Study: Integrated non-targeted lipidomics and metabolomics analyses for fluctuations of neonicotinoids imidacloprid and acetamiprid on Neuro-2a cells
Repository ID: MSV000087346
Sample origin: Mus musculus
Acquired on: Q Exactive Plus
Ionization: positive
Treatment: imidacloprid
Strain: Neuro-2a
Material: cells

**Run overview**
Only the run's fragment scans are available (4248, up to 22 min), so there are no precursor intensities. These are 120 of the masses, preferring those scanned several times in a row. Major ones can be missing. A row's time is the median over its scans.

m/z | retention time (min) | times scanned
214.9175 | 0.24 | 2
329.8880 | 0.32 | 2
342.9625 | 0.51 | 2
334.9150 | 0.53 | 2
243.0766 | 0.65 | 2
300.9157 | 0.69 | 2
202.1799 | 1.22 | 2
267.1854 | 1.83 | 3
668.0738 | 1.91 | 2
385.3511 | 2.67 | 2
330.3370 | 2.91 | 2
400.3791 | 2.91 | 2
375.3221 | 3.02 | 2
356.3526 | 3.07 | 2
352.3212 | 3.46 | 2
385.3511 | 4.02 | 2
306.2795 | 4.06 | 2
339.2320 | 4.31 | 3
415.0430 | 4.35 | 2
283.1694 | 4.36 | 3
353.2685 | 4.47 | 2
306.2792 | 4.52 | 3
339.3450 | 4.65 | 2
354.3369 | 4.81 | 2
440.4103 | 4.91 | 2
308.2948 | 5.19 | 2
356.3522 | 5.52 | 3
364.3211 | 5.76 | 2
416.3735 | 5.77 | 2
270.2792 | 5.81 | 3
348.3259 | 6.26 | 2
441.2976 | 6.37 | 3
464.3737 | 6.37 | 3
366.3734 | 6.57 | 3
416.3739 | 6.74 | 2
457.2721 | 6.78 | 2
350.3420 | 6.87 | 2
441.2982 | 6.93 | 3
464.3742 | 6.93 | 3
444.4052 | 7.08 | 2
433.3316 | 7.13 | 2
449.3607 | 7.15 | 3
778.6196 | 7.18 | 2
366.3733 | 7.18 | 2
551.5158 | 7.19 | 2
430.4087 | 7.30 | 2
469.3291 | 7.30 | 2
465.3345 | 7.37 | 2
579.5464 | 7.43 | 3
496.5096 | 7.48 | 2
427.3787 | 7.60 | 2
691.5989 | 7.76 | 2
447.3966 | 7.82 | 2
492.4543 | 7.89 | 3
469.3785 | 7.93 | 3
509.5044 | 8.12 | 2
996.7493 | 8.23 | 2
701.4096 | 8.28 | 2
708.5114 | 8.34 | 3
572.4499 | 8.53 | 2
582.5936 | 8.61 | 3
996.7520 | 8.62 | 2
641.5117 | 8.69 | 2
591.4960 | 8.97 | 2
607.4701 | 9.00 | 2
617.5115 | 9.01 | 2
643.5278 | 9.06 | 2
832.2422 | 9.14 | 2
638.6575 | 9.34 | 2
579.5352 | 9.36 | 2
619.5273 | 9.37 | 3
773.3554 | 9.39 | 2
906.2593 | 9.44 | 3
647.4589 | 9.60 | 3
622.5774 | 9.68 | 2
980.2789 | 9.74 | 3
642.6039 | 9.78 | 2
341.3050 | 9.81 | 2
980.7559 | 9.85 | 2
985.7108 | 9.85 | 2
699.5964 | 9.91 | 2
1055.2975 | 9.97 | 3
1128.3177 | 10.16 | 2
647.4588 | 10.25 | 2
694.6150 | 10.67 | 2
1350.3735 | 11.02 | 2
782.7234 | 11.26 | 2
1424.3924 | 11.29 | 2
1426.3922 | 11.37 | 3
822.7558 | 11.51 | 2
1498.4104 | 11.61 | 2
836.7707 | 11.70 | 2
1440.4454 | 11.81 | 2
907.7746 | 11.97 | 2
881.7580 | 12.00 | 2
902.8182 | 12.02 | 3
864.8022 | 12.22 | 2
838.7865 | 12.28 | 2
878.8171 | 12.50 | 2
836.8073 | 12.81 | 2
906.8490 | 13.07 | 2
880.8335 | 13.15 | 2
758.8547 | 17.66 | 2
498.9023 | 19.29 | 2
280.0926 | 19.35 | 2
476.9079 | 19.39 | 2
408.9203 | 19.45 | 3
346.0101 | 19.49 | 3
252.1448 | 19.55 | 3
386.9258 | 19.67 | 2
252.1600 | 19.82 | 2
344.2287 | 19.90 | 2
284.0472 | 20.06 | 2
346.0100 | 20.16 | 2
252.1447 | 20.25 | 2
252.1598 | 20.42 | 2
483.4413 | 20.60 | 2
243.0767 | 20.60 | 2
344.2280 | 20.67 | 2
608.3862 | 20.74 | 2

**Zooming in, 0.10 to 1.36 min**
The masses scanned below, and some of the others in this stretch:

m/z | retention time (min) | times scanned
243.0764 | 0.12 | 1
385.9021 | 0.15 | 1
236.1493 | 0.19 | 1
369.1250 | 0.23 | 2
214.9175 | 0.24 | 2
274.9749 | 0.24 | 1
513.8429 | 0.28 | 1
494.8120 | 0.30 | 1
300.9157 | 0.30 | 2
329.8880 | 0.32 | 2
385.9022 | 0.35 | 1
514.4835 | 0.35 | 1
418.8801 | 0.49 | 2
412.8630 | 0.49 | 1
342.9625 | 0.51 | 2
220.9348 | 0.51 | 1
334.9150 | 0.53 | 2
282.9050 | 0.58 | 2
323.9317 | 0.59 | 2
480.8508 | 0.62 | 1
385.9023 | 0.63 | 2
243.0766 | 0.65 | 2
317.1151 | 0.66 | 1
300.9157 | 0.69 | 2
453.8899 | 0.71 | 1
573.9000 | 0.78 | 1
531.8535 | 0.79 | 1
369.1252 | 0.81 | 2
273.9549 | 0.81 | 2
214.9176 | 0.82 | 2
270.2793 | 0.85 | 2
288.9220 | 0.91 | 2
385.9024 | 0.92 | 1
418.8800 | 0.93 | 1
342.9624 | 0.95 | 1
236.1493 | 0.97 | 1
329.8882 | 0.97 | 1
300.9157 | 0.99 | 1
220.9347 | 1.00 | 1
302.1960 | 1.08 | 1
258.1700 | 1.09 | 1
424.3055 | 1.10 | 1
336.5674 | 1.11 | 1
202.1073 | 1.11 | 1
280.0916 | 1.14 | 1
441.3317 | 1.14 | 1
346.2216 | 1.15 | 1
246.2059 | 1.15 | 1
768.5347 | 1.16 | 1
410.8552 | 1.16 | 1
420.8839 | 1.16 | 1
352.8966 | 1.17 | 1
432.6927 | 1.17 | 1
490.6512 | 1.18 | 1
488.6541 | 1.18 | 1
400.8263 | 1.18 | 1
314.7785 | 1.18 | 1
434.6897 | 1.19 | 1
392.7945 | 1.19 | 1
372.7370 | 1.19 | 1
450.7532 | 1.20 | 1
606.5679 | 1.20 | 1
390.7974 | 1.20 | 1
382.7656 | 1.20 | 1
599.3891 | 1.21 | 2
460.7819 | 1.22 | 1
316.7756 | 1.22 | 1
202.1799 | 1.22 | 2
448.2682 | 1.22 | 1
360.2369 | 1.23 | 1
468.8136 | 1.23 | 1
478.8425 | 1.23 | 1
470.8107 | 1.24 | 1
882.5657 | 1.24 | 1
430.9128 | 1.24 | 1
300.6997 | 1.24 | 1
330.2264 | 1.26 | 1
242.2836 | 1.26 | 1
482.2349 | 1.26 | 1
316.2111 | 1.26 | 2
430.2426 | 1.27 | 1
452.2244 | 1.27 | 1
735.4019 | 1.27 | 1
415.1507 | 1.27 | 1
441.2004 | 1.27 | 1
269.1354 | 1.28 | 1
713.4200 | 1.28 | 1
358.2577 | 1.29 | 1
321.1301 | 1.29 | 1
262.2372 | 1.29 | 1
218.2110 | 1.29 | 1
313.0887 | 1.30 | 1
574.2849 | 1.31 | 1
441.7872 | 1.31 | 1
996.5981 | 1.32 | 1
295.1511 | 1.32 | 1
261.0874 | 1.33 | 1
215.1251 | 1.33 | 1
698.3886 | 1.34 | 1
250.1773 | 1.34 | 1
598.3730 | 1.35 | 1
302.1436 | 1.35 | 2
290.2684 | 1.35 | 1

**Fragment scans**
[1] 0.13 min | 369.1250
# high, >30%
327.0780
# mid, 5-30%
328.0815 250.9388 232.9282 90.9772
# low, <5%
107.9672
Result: Likely 2-Isopropylphenyl diphenyl phosphate, CC(C)c1ccccc1OP(=O)(Oc1ccccc1)Oc1ccccc1 or a close isomer (C21H21O4P, [M+H]+). Confidence 0.73.
Ranked candidates for C21H21O4P [M+H]+:
  2-Isopropylphenyl diphenyl phosphate, CC(C)c1ccccc1OP(=O)(Oc1ccccc1)Oc1ccccc1 0.26
  diphenyl (4-propan-2-ylphenyl) phosphate, CC(C)c1ccc(OP(=O)(Oc2ccccc2)Oc2ccccc2)cc1 0.09
  not listed 0.65
Peaks:
  327.0780 C18H16O4P+ (loss of C3H6)

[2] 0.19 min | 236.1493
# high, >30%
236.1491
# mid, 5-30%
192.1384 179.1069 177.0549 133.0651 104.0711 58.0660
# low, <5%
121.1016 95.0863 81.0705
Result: By mass alone: 104.0711 C4H10NO2+, 95.0863 C7H11+, 81.0705 C6H9+, 58.0660 C3H8N+.

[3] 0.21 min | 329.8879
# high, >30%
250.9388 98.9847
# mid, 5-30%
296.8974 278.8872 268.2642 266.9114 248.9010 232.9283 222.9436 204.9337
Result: Reads as inorganic or metal-containing ion. Confidence 0.80.

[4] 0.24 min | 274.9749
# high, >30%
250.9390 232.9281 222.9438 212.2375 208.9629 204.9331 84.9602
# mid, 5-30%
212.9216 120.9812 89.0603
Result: Reads as inorganic or metal-containing ion. Confidence 0.65.

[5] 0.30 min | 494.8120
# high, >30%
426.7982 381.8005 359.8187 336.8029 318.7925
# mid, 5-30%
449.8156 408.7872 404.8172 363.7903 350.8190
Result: Reads as inorganic or metal-containing ion. Confidence 0.80.

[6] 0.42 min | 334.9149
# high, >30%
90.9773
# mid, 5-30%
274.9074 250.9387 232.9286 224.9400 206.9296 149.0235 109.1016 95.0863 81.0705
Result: By mass alone: 109.1016 C8H13+, 95.0863 C7H11+, 81.0705 C6H9+.

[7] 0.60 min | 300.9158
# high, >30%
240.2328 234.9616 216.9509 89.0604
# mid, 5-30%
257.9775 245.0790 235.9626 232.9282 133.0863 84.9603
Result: Reads as inorganic or metal-containing ion. Confidence 0.80.

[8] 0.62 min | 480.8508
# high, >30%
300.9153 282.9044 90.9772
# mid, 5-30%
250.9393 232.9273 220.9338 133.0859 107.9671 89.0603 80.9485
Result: Reads as inorganic or metal-containing ion. Confidence 0.80.

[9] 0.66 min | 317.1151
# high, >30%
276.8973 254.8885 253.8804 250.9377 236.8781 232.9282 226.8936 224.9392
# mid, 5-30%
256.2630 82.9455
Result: Unassigned.

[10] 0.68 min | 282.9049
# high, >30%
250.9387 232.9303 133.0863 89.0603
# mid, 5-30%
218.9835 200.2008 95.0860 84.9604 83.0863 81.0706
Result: By mass alone: 81.0706 C6H9+.

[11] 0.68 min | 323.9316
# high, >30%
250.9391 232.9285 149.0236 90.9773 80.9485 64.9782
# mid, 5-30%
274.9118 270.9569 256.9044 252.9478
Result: Reads as inorganic or metal-containing ion. Confidence 0.80.

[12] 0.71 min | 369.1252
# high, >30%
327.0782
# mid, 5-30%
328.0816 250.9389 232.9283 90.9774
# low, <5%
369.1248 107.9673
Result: Likely 2-Isopropylphenyl diphenyl phosphate, CC(C)c1ccccc1OP(=O)(Oc1ccccc1)Oc1ccccc1 or a close isomer (C21H21O4P, [M+H]+). Confidence 0.73.
Ranked candidates for C21H21O4P [M+H]+:
  2-Isopropylphenyl diphenyl phosphate, CC(C)c1ccccc1OP(=O)(Oc1ccccc1)Oc1ccccc1 0.26
  diphenyl (4-propan-2-ylphenyl) phosphate, CC(C)c1ccc(OP(=O)(Oc2ccccc2)Oc2ccccc2)cc1 0.09
  not listed 0.65
Peaks:
  369.1248 C21H22O4P+ precursor
  327.0782 C18H16O4P+ (loss of C3H6)

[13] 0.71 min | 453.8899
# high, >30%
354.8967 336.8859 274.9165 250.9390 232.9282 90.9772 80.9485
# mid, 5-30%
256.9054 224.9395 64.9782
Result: Reads as inorganic or metal-containing ion. Confidence 0.80.

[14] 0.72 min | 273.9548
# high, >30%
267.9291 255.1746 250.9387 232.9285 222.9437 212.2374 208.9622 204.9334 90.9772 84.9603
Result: Reads as inorganic or metal-containing ion. Confidence 0.80.

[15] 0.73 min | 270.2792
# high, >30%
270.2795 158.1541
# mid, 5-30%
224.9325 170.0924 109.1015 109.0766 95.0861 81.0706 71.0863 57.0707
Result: Ion formula probably C17H36NO+. Confidence 0.79.
Peaks:
  270.2795 C17H36NO+ precursor
  158.1541 C9H20NO+ (loss of C8H16)
  109.1015 C8H13+
  95.0861 C7H11+
  81.0706 C6H9+
  71.0863 C5H11+ (loss of C12H25NO)
  57.0707 C4H9+

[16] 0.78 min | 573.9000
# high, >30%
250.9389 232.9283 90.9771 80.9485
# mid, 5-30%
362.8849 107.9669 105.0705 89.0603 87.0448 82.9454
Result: Reads as inorganic or metal-containing ion. Confidence 0.80.

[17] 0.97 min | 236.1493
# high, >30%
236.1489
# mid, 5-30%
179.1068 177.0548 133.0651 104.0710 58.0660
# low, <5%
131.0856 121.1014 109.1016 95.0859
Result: Ion formula probably C10H22NO5+. The call may need more than this one scan. Confidence 0.65.
Ranked candidates for C10H22NO5 [M]+:
  COC1OC(C[N+](C)(C)C)C(O)C(O)C1O 0.10
  COC1OC(CO)C(O)C(O)C1[N+](C)(C)C 0.07
  C[N+](C)(C)CC(O)CC(=O)OCC(O)CO (in silico) 0.03
  not listed 0.80
Peaks:
  236.1489 C10H22NO5+ precursor
  133.0651 C9H9O+
  121.1014 C9H13+
  109.1016 C8H13+
  104.0710 C4H10NO2+ (loss of C6H12O3)
  95.0859 C7H11+
  58.0660 C3H8N+ (loss of C7H14O5)

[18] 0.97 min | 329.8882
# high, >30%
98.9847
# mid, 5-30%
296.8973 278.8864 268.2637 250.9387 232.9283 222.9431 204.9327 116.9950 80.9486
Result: Reads as inorganic or metal-containing ion. Confidence 0.80.

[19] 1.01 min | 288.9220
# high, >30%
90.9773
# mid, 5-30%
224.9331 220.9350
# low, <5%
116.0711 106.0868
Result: Reads as inorganic or metal-containing ion. Confidence 0.80.

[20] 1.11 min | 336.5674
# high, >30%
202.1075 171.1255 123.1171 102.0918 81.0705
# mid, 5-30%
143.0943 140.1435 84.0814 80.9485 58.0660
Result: By mass alone: 102.0918 C5H12NO+, 84.0814 C5H10N+, 81.0705 C6H9+, 58.0660 C3H8N+.

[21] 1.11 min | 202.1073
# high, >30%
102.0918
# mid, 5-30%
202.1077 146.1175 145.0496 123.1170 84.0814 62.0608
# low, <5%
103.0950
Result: Composition C9H16NO4+; not identified further. Confidence 0.97.
Peaks:
  202.1077 C9H16NO4+ precursor
  146.1175 C7H16NO2+ (loss of C2O2)
  145.0496 C6H9O4+ (loss of C3H7N)
  102.0918 C5H12NO+ (loss of C4H4O3)
  84.0814 C5H10N+ (loss of C4H6O4)
  62.0608 C2H8NO+ (loss of C7H8O3)

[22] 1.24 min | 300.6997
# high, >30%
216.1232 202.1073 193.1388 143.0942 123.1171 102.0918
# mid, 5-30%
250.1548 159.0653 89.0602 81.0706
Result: By mass alone: 89.0602 C4H9O2+, 81.0706 C6H9+.

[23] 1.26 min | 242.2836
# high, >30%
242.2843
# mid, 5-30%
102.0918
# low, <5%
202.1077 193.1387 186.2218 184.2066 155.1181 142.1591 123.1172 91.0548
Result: Ion formula probably C16H36N+.

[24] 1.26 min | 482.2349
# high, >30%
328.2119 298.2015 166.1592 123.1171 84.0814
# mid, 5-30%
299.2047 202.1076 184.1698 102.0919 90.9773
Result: By mass alone: 166.1592 C11H20N+, 102.0919 C5H12NO+, 84.0814 C5H10N+. Formula candidates: C28H36NO4S+ 0.42.

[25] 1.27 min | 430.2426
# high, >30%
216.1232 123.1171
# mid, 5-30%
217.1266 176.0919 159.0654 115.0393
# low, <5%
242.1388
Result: [M+H]+ of C21H35NO8, probably COC(=O)CCC(=O)OCCN1C(C)(C)CC(OC(=O)CCC(=O)OC)CC1(C)C. Confidence 0.78. Likely class: Carboxylic acids and derivatives.
Ranked candidates for C21H35NO8 [M+H]+:
  COC(=O)CCC(=O)OCCN1C(C)(C)CC(OC(=O)CCC(=O)OC)CC1(C)C 0.78
  not listed 0.22
Peaks:
  242.1388 C12H20NO4+ (loss of C9H16O4)
  216.1232 C10H18NO4+
  176.0919 C7H14NO4+
  159.0654 C7H11O4+
  115.0393 C5H7O3+

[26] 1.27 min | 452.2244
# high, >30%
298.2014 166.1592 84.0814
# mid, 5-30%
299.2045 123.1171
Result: Appears at about the same time as scan 25, and the two masses fit one molecule, C21H35NO8, as [M+H]+ there and [M+Na]+ here. [M+Na]+ of C21H35NO8; best candidate, uncertain: COC(=O)CCC(=O)OCCN1C(C)(C)CC(OC(=O)CCC(=O)OC)CC1(C)C. Confidence 0.52.
Ranked candidates for C21H35NO8 [M+Na]+:
  COC(=O)CCC(=O)OCCN1C(C)(C)CC(OC(=O)CCC(=O)OC)CC1(C)C 0.52
  not listed 0.48
Peaks:
  166.1592 C11H20N+
  84.0814 C5H10N+

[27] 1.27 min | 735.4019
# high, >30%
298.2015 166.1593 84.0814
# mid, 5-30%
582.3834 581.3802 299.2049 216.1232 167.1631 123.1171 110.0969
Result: By mass alone: 166.1593 C11H20N+, 110.0969 C7H12N+, 84.0814 C5H10N+.

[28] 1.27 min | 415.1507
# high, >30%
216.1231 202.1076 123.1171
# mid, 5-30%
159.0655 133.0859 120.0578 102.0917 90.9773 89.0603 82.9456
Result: Ion formula probably C21H28KO6+. Another ion of the same compound would help confirm this. Some main peaks are unassigned, so the spectrum may be mixed.

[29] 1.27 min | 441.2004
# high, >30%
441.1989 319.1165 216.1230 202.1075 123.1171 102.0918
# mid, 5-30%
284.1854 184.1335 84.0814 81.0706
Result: By mass alone: 102.0918 C5H12NO+, 84.0814 C5H10N+, 81.0706 C6H9+.

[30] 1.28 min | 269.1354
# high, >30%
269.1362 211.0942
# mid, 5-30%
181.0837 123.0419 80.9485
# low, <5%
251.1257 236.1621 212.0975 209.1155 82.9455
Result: Unknown.

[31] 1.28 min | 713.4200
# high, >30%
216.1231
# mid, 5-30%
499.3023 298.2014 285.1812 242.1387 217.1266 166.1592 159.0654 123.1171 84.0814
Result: Ion formula probably C36H61N2O12+. Confidence 0.67.
Peaks:
  499.3023 C25H43N2O8+
  298.2014 C16H28NO4+
  285.1812 C14H25N2O4+
  242.1387 C12H20NO4+
  216.1231 C10H18NO4+
  166.1592 C11H20N+
  159.0654 C7H11O4+
  84.0814 C5H10N+

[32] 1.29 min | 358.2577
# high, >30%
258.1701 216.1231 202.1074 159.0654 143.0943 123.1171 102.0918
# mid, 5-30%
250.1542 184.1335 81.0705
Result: Formula candidates: C19H36NO5+ 0.53. If C19H36NO5+: peaks explained: 258.1701 C13H24NO4+, 216.1231 C10H18NO4+, 202.1074 C9H16NO4+, 184.1335 C10H18NO2+, 159.0654 C7H11O4+, 102.0918 C5H12NO+, 81.0705 C6H9+.

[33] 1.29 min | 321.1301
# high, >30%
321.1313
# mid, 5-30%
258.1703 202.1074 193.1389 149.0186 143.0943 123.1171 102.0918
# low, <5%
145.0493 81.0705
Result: By mass alone: 102.0918 C5H12NO+, 81.0705 C6H9+.

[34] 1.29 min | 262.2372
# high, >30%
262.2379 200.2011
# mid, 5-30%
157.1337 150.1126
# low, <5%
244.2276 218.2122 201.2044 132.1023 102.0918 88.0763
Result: [M+H]+ of C14H31NO3; best candidate, uncertain: 2-[2-(2-hydroxyethoxy)ethyl-octylamino]ethanol, CCCCCCCCN(CCO)CCOCCO. Confidence 0.55. Likely class: Organonitrogen compounds.
Ranked candidates for C14H31NO3 [M+H]+:
  2-[2-(2-hydroxyethoxy)ethyl-octylamino]ethanol, CCCCCCCCN(CCO)CCOCCO 0.55
  not listed 0.45
Peaks:
  262.2379 C14H32NO3+ precursor
  244.2276 C14H30NO2+ (loss of H2O)
  218.2122 C12H28NO2+ (loss of C2H4O)
  200.2011 C12H26NO+ (loss of C2H6O2)
  150.1126 C6H16NO3+ (loss of C8H16)
  132.1023 C6H14NO2+ (loss of C8H18O)
  102.0918 C5H12NO+ (loss of C9H20O2)
  88.0763 C4H10NO+ (loss of C10H22O2)

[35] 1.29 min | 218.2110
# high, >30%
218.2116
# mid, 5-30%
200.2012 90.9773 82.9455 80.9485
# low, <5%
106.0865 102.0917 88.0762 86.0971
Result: Ion formula probably C12H28NO2+. The call may need more than this one scan.

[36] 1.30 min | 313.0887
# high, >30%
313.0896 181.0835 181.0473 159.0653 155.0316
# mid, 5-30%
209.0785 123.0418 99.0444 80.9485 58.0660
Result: Precursor loses C5H8O4 to 181.0473. By mass alone: 99.0444 C5H7O2+, 58.0660 C3H8N+.

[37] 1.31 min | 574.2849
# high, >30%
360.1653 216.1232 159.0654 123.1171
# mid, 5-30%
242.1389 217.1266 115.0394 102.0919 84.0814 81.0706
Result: Ion formula probably C27H44NO12+. Confidence 0.78.
Peaks:
  360.1653 C16H26NO8+
  242.1389 C12H20NO4+
  216.1232 C10H18NO4+
  159.0654 C7H11O4+
  115.0394 C5H7O3+
  102.0919 C5H12NO+
  84.0814 C5H10N+
  81.0706 C6H9+

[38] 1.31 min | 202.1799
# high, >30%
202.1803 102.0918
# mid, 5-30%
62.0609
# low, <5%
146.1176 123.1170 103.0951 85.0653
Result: [M+H]+ of C11H23NO2, probably 4-Hydroxy-1-(2-hydroxyethyl)-2,2,6,6-tetramethylpiperidine, CC1(C)CC(O)CC(C)(C)N1CCO. Confidence 0.78. Likely class: Piperidines.
Ranked candidates for C11H23NO2 [M+H]+:
  4-Hydroxy-1-(2-hydroxyethyl)-2,2,6,6-tetramethylpiperidine, CC1(C)CC(O)CC(C)(C)N1CCO 0.78
  1-(2-hydroxyethyl)-2,2,5,6-tetramethylpiperidin-4-ol, CC1C(O)CC(C)(C)N(CCO)C1C 0.04
  1-(2-hydroxyethyl)-2,2,5,5-tetramethylpiperidin-4-ol, CC1(C)CN(CCO)C(C)(C)CC1O 0.04
  not listed 0.14
Peaks:
  202.1803 C11H24NO2+ precursor
  146.1176 C7H16NO2+ (loss of C4H8)
  102.0918 C5H12NO+ (loss of C6H12O)
  85.0653 C5H9O+ (loss of C6H15NO)
  62.0609 C2H8NO+ (loss of C9H16O)

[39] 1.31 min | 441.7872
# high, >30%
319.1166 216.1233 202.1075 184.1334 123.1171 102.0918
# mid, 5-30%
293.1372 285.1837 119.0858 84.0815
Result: By mass alone: 119.0858 C9H11+, 102.0918 C5H12NO+, 84.0815 C5H10N+.

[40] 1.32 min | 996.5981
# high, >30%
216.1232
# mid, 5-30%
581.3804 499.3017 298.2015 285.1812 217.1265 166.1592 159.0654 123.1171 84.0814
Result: By mass alone: 166.1592 C11H20N+, 84.0814 C5H10N+.

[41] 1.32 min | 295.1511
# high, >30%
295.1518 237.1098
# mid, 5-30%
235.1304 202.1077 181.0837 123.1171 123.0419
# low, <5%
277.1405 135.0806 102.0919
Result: Ion formula probably C14H24NaO5+. The call may need more than this one scan. Confidence 0.60.
Ranked candidates for C14H24O5 [M+Na]+:
  CC(=O)OC1CC(C(C)(C)O)C(OC(C)=O)CC1C 0.17
  CC(=O)OCC(C)C1OCC(OC(C)=O)C(C)C1C 0.03
  CCC1(C(C)C)OC(OC(C)=O)C(OC(C)=O)C1C 0.03
  not listed 0.77
Peaks:
  295.1518 C14H24NaO5+ precursor
  237.1098 C11H18NaO4+ (loss of C3H6O)
  235.1304 C12H20NaO3+ (loss of C2H4O2)
  181.0837 C8H14NaO3+ (loss of C6H10O2)
  135.0806 C9H11O+
  123.0419 C5H8NaO2+ (loss of C9H16O3)

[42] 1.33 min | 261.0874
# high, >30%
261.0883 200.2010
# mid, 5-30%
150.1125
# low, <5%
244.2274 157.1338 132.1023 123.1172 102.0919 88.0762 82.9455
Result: Ion formula probably C8H18N2NaO4S+.

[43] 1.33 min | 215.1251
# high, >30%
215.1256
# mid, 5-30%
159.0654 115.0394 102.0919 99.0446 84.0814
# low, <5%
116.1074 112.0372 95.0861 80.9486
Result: Unassigned.

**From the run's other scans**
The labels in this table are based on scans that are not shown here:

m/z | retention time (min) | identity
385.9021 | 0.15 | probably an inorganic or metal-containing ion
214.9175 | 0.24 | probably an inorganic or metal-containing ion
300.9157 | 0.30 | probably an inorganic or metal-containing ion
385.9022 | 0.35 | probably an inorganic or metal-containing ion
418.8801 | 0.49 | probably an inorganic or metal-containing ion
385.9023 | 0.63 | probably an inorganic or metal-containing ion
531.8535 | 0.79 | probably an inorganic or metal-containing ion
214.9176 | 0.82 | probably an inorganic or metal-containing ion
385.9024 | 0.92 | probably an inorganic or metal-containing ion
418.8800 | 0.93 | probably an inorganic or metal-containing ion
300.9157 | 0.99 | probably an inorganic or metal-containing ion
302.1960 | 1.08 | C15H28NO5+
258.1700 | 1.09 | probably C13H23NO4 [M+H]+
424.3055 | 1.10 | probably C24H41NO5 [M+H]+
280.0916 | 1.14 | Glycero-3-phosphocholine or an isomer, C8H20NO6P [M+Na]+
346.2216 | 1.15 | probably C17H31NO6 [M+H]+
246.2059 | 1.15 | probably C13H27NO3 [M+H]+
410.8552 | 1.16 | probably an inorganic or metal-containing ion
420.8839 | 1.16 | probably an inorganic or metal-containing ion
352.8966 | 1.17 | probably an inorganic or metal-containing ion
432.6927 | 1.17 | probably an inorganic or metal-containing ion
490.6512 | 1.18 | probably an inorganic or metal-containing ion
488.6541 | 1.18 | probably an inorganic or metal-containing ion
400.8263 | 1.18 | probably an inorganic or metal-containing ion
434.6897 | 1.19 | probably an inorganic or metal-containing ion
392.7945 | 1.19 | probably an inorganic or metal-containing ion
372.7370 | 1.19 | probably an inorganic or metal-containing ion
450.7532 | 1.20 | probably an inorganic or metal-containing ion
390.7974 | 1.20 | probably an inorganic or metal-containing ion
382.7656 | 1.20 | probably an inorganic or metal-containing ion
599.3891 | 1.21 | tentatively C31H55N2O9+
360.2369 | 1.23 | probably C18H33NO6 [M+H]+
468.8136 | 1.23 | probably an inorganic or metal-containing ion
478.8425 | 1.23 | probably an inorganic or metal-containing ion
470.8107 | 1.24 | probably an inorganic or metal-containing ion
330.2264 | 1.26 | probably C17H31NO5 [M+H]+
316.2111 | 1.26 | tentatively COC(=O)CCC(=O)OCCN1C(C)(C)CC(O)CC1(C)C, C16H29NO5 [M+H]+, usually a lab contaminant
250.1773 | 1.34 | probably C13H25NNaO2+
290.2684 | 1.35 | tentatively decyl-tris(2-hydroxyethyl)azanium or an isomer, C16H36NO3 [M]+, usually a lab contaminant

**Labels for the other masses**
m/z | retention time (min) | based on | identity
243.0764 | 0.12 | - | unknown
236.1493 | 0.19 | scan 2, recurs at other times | unknown (perhaps background, or a peak's tail)
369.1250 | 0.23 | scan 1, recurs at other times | likely 2-Isopropylphenyl diphenyl phosphate or an isomer, C21H21O4P [M+H]+, usually a lab contaminant (perhaps background, or a peak's tail)
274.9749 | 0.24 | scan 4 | probably an inorganic or metal-containing ion
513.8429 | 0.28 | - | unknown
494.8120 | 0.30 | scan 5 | probably an inorganic or metal-containing ion
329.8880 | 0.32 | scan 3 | probably an inorganic or metal-containing ion
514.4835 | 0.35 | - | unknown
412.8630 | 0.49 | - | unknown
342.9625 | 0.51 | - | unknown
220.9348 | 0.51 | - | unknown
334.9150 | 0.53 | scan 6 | unknown
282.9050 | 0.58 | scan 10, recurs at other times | unknown (perhaps background, or a peak's tail)
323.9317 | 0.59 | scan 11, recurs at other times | probably an inorganic or metal-containing ion (perhaps background, or a peak's tail)
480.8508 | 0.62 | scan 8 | probably an inorganic or metal-containing ion
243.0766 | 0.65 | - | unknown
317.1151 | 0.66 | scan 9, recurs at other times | unknown (perhaps background, or a peak's tail)
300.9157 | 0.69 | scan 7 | probably an inorganic or metal-containing ion
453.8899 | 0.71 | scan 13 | probably an inorganic or metal-containing ion
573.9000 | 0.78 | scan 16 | probably an inorganic or metal-containing ion
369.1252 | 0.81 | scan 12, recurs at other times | likely 2-Isopropylphenyl diphenyl phosphate or an isomer, C21H21O4P [M+H]+, usually a lab contaminant (perhaps background, or a peak's tail)
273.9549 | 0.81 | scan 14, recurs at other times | probably an inorganic or metal-containing ion (perhaps background, or a peak's tail)
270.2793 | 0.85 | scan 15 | tentatively C17H36NO+
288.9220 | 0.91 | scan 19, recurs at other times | probably an inorganic or metal-containing ion (perhaps background, or a peak's tail)
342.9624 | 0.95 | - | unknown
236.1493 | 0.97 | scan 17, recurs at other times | tentatively C10H22NO5+ (perhaps background, or a peak's tail)
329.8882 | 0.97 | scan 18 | probably an inorganic or metal-containing ion
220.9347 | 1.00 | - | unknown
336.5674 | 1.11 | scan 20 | unknown
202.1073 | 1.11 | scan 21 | C9H16NO4+
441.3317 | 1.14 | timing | probably [M+NH4]+ of the molecule that gives 424.3055 (C24H41NO5)
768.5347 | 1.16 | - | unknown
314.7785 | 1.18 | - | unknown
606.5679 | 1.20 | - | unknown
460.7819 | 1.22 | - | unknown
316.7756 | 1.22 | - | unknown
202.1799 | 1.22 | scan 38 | likely 4-Hydroxy-1-(2-hydroxyethyl)-2,2,6,6-tetramethylpiperidine, C11H23NO2 [M+H]+, usually a lab contaminant
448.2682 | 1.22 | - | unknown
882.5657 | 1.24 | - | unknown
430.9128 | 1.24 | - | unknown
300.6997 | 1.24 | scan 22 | unknown
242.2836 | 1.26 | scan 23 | tentatively C16H36N+
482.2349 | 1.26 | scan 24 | unknown
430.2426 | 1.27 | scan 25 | likely COC(=O)CCC(=O)OCCN1C(C)(C)CC(OC(=O)CCC(=O)OC)CC1(C)C, C21H35NO8 [M+H]+, usually a lab contaminant
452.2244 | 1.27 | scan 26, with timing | probably [M+Na]+ of the molecule that gives 430.2426 (C21H35NO8), usually a lab contaminant
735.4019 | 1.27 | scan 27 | unknown
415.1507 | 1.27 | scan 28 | tentatively C21H28KO6+ (the spectrum may be mixed)
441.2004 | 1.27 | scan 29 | unknown
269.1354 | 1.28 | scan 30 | unknown
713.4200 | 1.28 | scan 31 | tentatively C36H61N2O12+
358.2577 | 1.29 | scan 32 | unknown
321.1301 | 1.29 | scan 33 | unknown
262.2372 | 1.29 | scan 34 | tentatively 2-[2-(2-hydroxyethoxy)ethyl-octylamino]ethanol, C14H31NO3 [M+H]+, usually a lab contaminant
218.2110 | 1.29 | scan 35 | tentatively C12H28NO2+
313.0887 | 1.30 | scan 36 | unknown
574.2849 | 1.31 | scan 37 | tentatively C27H44NO12+
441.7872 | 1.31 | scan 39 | unknown
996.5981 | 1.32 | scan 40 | unknown
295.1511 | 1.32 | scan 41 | tentatively C14H24NaO5+
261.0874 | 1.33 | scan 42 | tentatively C8H18N2NaO4S+
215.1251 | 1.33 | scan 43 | unknown
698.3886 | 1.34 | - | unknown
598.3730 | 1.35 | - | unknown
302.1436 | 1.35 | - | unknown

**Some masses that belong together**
- At 1.10 min, 2 masses probably come from one molecule, C24H41NO5: 424.3055 [M+H]+ and 441.3317 [M+NH4]+.
- At 1.27 min, 2 masses probably come from one molecule, likely COC(=O)CCC(=O)OCCN1C(C)(C)CC(OC(=O)CCC(=O)OC)CC1(C)C (C21H35NO8), usually a lab contaminant: 430.2426 [M+H]+ and 452.2244 [M+Na]+.